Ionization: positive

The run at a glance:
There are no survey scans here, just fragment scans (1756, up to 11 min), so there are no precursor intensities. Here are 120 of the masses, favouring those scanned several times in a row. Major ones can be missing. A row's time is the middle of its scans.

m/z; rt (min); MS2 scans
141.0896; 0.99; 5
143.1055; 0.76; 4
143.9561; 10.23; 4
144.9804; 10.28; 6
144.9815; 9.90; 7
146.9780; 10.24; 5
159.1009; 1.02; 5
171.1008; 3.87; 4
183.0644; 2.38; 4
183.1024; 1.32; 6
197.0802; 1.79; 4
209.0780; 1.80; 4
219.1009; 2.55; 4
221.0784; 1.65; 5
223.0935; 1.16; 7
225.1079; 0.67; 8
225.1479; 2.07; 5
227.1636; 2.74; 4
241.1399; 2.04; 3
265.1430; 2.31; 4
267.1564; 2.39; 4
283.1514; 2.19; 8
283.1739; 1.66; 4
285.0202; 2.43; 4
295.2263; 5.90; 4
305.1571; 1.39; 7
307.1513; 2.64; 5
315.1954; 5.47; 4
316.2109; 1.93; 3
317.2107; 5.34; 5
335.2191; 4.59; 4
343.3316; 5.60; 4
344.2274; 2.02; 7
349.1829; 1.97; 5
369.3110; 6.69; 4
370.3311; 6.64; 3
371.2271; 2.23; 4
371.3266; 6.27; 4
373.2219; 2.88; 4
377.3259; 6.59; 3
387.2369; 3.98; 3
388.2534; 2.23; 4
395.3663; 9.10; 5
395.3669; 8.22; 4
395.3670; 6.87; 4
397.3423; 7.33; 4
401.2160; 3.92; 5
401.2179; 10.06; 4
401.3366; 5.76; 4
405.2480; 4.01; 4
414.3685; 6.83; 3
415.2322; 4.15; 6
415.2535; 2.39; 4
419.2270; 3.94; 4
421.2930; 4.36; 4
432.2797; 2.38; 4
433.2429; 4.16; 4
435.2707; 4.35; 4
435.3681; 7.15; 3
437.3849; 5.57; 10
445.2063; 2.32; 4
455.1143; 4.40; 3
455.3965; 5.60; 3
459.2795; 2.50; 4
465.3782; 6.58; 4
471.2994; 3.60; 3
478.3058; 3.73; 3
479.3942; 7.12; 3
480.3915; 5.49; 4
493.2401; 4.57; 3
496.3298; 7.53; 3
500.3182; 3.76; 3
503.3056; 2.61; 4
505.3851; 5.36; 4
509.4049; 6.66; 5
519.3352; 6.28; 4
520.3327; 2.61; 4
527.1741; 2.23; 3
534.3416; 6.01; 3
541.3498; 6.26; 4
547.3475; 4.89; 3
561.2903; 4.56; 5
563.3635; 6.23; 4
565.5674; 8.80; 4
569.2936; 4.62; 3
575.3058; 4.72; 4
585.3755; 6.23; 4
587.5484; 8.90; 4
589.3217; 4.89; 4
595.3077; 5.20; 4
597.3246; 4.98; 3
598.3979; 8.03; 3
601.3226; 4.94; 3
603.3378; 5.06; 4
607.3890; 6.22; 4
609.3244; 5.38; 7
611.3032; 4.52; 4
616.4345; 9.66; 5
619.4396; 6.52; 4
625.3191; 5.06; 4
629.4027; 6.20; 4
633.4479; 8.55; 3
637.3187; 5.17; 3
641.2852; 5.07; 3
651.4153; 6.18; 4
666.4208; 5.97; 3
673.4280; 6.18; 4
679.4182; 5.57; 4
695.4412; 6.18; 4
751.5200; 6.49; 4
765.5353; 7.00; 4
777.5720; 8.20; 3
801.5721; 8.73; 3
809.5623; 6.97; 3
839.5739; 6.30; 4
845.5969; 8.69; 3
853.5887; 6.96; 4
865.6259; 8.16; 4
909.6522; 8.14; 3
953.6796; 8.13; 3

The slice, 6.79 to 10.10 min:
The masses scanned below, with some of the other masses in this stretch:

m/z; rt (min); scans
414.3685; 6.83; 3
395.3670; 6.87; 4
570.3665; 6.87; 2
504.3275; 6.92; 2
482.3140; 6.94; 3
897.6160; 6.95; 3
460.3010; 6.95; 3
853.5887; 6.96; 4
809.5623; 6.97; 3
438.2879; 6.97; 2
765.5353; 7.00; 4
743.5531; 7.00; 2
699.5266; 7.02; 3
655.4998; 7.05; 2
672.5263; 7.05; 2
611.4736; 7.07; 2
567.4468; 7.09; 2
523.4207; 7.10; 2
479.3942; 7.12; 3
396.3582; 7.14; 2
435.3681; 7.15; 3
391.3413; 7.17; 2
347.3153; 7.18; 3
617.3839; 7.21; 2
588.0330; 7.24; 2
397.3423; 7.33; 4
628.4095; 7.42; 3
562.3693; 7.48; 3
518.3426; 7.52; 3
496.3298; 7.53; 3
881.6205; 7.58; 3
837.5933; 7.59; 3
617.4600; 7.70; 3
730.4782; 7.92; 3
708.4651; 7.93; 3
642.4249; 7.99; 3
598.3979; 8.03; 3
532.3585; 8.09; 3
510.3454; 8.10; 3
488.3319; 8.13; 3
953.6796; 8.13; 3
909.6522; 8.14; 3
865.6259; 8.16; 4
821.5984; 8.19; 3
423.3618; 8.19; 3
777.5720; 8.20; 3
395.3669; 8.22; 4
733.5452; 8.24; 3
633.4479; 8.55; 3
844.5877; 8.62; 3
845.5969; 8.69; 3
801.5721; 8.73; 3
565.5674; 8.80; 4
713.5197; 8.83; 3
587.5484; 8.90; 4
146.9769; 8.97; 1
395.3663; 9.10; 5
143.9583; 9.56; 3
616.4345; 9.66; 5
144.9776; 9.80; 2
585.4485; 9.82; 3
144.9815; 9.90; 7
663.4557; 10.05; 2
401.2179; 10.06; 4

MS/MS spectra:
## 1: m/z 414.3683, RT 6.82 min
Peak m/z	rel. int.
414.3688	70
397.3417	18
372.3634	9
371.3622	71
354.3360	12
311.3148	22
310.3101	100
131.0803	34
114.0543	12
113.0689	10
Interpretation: Likely formula C23H47N3O3 ([M+H]+, ion C23H48N3O3+). Estimated probability 0.95.
Annotated peaks:
- 114.0543 C5H8NO2+
- 131.0803 C5H11N2O2+
- 310.3101 C20H40NO+
- 354.3360 C22H44NO2+ (loss of CH4N2O)
- 371.3622 C22H47N2O2+ (loss of HNCO)
- 397.3417 C23H45N2O3+ (loss of NH3)
- 414.3688 precursor
Structure candidates for C23H47N3O3 [M+H]+, most likely first:
- N-[2-[carbamoyl(2-hydroxyethyl)amino]ethyl]octadecanamide, CCCCCCCCCCCCCCCCCC(=O)NCCN(CCO)C(N)=O (0.48)
- something else (0.52)

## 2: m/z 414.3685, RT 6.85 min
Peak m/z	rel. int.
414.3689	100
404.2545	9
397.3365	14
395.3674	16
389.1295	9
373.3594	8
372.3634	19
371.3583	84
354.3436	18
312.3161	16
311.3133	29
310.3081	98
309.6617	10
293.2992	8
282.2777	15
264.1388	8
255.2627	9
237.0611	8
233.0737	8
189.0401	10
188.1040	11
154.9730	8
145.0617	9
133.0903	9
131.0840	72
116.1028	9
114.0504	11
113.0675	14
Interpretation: Best ion formula, uncertain: C23H48N3O3+.

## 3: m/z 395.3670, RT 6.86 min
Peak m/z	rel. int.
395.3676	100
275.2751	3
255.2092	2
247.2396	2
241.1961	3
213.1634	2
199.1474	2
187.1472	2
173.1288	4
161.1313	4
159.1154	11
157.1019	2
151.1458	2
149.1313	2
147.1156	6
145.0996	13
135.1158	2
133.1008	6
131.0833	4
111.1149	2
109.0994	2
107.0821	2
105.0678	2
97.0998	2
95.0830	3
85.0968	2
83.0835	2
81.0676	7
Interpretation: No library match. No confident formula. By mass alone: 161.1313 C12H17+, 159.1154 C12H15+, 149.1313 C11H17+, 147.1156 C11H15+, 135.1158 C10H15+, 133.1008 C10H13+.

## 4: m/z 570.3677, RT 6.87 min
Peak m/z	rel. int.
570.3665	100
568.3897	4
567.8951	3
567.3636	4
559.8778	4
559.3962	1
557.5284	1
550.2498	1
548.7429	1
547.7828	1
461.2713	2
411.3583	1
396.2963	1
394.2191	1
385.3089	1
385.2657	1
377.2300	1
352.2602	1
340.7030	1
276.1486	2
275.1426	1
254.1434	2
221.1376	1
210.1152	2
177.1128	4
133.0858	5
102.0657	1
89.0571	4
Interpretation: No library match. No confident formula. By mass alone: 102.0657 C3H8N3O+.

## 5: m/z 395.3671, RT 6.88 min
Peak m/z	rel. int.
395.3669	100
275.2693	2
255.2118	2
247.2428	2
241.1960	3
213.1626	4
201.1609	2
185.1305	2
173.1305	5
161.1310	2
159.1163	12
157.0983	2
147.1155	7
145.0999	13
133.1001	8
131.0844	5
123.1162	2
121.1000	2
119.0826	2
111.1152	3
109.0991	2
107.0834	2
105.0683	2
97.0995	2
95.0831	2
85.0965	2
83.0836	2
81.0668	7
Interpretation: Ion formula C29H47+; adduct and structure open. This scan alone may not settle the call. Estimated probability 0.93.
Annotated peaks:
- 105.0683 C8H9+
- 121.1000 C9H13+
- 123.1162 C9H15+
- 131.0844 C10H11+
- 133.1001 C10H13+
- 145.0999 C11H13+
- 147.1155 C11H15+
- 159.1163 C12H15+
- 161.1310 C12H17+
- 185.1305 C14H17+
- 213.1626 C16H21+
- 395.3669 precursor

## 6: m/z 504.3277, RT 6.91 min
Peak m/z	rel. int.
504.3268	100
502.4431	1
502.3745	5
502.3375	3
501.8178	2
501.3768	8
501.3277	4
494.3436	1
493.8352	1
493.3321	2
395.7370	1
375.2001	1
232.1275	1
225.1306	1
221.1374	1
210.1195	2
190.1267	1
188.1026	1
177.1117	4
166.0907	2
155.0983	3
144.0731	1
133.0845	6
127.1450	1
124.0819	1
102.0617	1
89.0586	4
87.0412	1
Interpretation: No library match. No confident formula. By mass alone: 89.0586 C4H9O2+. Commonly read as 89.0586 (polyethylene glycol unit), though other structures fit.

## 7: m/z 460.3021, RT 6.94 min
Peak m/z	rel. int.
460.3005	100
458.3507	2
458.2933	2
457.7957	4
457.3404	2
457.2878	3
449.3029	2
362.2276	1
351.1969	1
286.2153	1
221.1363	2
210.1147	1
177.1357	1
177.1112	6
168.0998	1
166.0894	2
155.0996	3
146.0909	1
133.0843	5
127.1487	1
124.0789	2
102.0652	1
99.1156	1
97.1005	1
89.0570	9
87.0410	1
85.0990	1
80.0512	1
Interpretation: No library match. No confident formula. By mass alone: 146.0909 C5H12N3O2+, 102.0652 C3H8N3O+, 99.1156 C7H15+, 97.1005 C7H13+.

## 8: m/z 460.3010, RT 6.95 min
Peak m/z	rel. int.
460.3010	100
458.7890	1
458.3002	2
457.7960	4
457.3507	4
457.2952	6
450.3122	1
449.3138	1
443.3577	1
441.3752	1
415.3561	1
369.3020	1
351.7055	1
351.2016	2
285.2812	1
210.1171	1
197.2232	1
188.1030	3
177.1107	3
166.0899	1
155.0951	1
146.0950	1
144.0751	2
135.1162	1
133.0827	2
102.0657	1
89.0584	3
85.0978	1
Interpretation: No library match. No confident formula. By mass alone: 146.0950 C10H12N+, 135.1162 C10H15+, 102.0657 C3H8N3O+.

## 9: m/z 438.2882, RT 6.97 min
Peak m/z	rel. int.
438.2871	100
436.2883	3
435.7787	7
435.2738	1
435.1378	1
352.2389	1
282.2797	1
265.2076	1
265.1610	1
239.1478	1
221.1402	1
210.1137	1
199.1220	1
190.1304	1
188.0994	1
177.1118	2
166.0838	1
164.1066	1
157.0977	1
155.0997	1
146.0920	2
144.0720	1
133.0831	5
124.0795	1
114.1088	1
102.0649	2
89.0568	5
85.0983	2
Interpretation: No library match. No confident formula. By mass alone: 164.1066 C10H14NO+, 102.0649 C3H8N3O+.

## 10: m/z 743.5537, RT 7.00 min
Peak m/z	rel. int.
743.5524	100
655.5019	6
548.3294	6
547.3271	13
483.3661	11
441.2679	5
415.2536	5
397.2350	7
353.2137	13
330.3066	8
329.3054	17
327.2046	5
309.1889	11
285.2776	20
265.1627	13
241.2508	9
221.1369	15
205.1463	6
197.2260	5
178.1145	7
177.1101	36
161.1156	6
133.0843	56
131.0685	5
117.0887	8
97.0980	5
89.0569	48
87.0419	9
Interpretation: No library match. No confident formula.

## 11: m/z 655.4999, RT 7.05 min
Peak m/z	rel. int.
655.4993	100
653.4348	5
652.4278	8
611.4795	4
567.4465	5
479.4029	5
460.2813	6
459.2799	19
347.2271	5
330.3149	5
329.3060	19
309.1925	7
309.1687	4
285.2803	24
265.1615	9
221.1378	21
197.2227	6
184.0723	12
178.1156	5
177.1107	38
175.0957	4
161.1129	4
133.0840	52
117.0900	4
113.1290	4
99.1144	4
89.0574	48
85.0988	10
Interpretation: Best ion formula, uncertain: C34H71O11+. This scan alone may not settle the call.

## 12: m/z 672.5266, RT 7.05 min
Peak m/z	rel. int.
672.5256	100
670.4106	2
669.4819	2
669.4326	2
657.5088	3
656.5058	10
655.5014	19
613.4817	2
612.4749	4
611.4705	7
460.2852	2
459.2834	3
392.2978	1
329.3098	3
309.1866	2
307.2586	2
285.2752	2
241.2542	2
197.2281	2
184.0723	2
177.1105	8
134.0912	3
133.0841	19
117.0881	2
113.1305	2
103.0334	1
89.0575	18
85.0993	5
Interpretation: Best ion formula, uncertain: C34H74NO11+. This scan alone may not settle the call.

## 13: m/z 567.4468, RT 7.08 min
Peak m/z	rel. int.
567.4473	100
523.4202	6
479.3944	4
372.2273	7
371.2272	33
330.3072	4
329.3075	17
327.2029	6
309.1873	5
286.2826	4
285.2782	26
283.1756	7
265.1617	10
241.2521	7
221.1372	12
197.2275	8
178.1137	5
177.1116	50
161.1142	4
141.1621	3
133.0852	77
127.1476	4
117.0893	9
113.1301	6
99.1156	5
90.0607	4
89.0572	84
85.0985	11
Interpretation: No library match. No confident formula. By mass alone: 127.1476 C9H19+, 99.1156 C7H15+.

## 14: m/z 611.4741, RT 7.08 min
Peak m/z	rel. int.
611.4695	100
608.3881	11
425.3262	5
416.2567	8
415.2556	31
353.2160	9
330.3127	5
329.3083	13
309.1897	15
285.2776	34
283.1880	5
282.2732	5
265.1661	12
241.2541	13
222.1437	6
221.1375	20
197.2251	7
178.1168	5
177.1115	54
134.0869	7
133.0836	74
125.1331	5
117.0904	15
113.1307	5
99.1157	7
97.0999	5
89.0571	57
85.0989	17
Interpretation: Best ion formula, uncertain: C32H67O10+. This scan alone may not settle the call.

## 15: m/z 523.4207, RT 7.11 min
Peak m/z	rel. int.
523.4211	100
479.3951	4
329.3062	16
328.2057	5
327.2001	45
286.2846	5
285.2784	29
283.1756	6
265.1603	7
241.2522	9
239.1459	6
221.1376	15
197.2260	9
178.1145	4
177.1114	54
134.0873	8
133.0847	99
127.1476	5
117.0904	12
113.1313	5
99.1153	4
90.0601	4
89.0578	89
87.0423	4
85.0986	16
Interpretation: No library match. No confident formula. By mass alone: 127.1476 C9H19+, 117.0904 C6H13O2+, 113.1313 C8H17+.

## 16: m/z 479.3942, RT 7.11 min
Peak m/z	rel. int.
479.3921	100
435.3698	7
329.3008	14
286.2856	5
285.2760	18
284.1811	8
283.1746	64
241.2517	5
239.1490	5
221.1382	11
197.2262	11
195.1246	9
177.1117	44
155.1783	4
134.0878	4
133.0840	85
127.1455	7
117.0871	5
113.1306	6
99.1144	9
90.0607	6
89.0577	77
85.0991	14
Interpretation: Best ion formula, uncertain: C26H55O7+. This scan alone may not settle the call.

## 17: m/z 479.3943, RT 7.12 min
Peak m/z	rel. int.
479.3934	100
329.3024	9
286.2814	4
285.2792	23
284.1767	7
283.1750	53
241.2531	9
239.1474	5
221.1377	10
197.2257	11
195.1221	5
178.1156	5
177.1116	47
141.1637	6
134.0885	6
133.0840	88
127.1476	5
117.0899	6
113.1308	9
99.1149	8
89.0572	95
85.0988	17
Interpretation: Best ion formula, uncertain: C26H55O7+. This scan alone may not settle the call.

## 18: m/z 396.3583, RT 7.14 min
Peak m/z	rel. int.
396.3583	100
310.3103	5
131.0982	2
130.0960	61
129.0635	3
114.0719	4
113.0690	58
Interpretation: Best ion formula, uncertain: C23H46N3O2+. This scan alone may not settle the call. Estimated probability 0.79.
Annotated peaks:
- 130.0960 C5H12N3O+
- 396.3583 precursor

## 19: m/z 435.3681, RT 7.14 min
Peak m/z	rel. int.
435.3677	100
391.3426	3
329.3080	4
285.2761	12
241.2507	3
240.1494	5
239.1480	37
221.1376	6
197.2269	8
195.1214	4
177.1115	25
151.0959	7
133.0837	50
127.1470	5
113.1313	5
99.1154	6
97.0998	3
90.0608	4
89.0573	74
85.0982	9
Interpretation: Ion formula C24H51O6+; adduct and structure open. This scan alone may not settle the call.

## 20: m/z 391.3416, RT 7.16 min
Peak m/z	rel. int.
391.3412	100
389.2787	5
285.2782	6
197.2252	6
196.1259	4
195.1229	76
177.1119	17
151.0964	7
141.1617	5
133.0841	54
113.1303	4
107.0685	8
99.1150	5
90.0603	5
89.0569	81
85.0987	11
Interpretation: Best ion formula, uncertain: C22H47O5+. This scan alone may not settle the call.

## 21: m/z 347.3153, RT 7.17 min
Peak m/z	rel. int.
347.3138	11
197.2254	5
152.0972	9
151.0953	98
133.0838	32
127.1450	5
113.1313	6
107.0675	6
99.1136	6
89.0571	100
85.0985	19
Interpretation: Ion formula C20H43O4+; adduct and structure open. This scan alone may not settle the call. Some main peaks are unassigned, so the spectrum may be mixed.

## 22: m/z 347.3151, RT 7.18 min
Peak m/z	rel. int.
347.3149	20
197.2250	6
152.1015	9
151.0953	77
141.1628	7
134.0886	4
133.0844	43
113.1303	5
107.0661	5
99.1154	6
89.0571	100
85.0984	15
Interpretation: Likely formula C20H42O4 ([M+H]+, ion C20H43O4+). This scan alone may not settle the call. Estimated probability 0.87.
Annotated peaks:
- 99.1154 C7H15+
- 141.1628 C10H21+
- 151.0953 C6H15O4+
- 197.2250 C14H29+
- 347.3149 precursor
Structure candidates for C20H42O4 [M+H]+, most likely first:
- 2-[2-(2-tetradecoxyethoxy)ethoxy]ethanol, CCCCCCCCCCCCCCOCCOCCOCCO (0.35)
- 2-[2-(2-tetradecan-5-yloxyethoxy)ethoxy]ethanol, CCCCCCCCCC(CCCC)OCCOCCOCCO (0.03)
- something else (0.62)

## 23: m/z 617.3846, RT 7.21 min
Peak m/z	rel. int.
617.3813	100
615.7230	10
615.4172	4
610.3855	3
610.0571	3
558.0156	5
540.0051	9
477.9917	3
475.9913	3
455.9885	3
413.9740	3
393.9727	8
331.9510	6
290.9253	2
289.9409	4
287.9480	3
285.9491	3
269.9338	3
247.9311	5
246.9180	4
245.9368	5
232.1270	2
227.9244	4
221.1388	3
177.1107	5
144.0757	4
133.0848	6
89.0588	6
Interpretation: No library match. No confident formula. By mass alone: 144.0757 C5H10N3O2+, 89.0588 C4H9O2+. Commonly read as 89.0588 (polyethylene glycol unit), though other structures fit.

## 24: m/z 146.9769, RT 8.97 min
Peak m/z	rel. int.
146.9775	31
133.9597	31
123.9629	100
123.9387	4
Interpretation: Reads as inorganic or metal-containing ion. Estimated probability 0.80.

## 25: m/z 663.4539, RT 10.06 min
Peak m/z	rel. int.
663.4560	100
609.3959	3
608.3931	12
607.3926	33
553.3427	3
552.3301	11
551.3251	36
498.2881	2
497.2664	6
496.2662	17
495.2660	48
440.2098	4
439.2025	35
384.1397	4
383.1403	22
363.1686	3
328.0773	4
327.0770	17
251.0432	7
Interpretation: [M+H]+ of Tris(2,4-di-tert-butylphenyl)phosphate (C42H63O4P); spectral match. CC(C)(C)c1ccc(OP(=O)(Oc2ccc(C(C)(C)C)cc2C(C)(C)C)Oc2ccc(C(C)(C)C)cc2C(C)(C)C)c(C(C)(C)C)c1.
Annotated peaks:
- 327.0770 C18H16O4P+
- 383.1403 C22H24O4P+
- 439.2025 C26H32O4P+
- 551.3251 C34H48O4P+
- 663.4560 precursor

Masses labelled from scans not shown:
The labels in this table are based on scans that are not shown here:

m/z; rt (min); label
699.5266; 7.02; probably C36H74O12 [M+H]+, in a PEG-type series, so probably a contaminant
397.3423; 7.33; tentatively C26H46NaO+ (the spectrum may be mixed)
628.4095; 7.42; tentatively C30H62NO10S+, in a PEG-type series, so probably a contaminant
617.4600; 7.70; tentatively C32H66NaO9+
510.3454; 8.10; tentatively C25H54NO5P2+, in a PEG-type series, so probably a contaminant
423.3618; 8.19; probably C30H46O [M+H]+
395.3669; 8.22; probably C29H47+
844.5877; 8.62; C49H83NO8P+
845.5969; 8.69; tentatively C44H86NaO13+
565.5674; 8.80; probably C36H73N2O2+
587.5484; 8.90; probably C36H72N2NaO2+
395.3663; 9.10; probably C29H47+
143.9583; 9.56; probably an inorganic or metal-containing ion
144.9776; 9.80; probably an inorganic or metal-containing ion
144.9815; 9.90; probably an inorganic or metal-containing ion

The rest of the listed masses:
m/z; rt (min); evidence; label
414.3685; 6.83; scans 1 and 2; probably C23H47N3O3 [M+H]+
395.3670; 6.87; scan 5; probably C29H47+
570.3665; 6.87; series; probably an ethoxylated polymer, in a series 44.026 Da apart in neutral mass
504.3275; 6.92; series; probably an ethoxylated polymer, in a series 44.026 Da apart in neutral mass
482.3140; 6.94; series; probably an ethoxylated polymer, in a series 44.026 Da apart in neutral mass
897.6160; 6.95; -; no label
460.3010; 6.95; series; probably an ethoxylated polymer, in a series 44.026 Da apart in neutral mass
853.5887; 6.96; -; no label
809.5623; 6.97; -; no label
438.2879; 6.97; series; probably an ethoxylated polymer, in a series 44.026 Da apart in neutral mass
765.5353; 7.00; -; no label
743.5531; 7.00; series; probably an ethoxylated polymer, in a series 44.026 Da apart in neutral mass
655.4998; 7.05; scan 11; tentatively C34H71O11+, in a PEG-type series, so probably a contaminant
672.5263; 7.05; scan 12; tentatively C34H74NO11+
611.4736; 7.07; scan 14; tentatively C32H67O10+, in a PEG-type series, so probably a contaminant
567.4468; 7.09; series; probably an ethoxylated polymer, in a series 44.026 Da apart in neutral mass
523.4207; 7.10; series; probably an ethoxylated polymer, in a series 44.026 Da apart in neutral mass
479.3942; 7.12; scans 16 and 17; tentatively C26H55O7+, in a PEG-type series, so probably a contaminant
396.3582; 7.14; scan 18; tentatively C23H46N3O2+
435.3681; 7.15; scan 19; probably C24H51O6+, in a PEG-type series, so probably a contaminant
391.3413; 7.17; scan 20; tentatively C22H47O5+, in a PEG-type series, so probably a contaminant
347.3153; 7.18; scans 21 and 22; probably C20H42O4 [M+H]+, in a PEG-type series, so probably a contaminant
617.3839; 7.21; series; probably an ethoxylated polymer, in a series 44.026 Da apart in neutral mass
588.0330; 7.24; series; probably an ethoxylated polymer, in a series 44.026 Da apart in neutral mass
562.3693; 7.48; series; probably an ethoxylated polymer, in a series 44.026 Da apart in neutral mass
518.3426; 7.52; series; probably an ethoxylated polymer, in a series 44.026 Da apart in neutral mass
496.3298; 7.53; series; probably an ethoxylated polymer, in a series 44.026 Da apart in neutral mass
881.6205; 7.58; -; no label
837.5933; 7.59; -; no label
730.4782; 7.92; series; probably an ethoxylated polymer, in a series 44.026 Da apart in neutral mass
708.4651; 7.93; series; probably an ethoxylated polymer, in a series 44.026 Da apart in neutral mass
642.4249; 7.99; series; probably an ethoxylated polymer, in a series 44.026 Da apart in neutral mass
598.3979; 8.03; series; probably an ethoxylated polymer, in a series 44.026 Da apart in neutral mass
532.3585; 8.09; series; probably an ethoxylated polymer, in a series 44.026 Da apart in neutral mass
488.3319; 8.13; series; probably an ethoxylated polymer, in a series 44.026 Da apart in neutral mass
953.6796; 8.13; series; probably an ethoxylated polymer, in a series 44.026 Da apart in neutral mass
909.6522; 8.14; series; probably an ethoxylated polymer, in a series 44.026 Da apart in neutral mass
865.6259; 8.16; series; probably an ethoxylated polymer, in a series 44.026 Da apart in neutral mass
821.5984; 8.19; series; probably an ethoxylated polymer, in a series 44.026 Da apart in neutral mass
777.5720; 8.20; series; probably an ethoxylated polymer, in a series 44.026 Da apart in neutral mass
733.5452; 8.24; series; probably an ethoxylated polymer, in a series 44.026 Da apart in neutral mass
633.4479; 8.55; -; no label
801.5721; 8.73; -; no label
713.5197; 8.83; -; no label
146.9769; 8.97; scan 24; probably an inorganic or metal-containing ion
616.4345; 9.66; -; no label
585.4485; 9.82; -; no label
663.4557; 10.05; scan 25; putatively Tris(2,4-di-tert-butylphenyl)phosphate, C42H63O4P [M+H]+, usually a lab contaminant
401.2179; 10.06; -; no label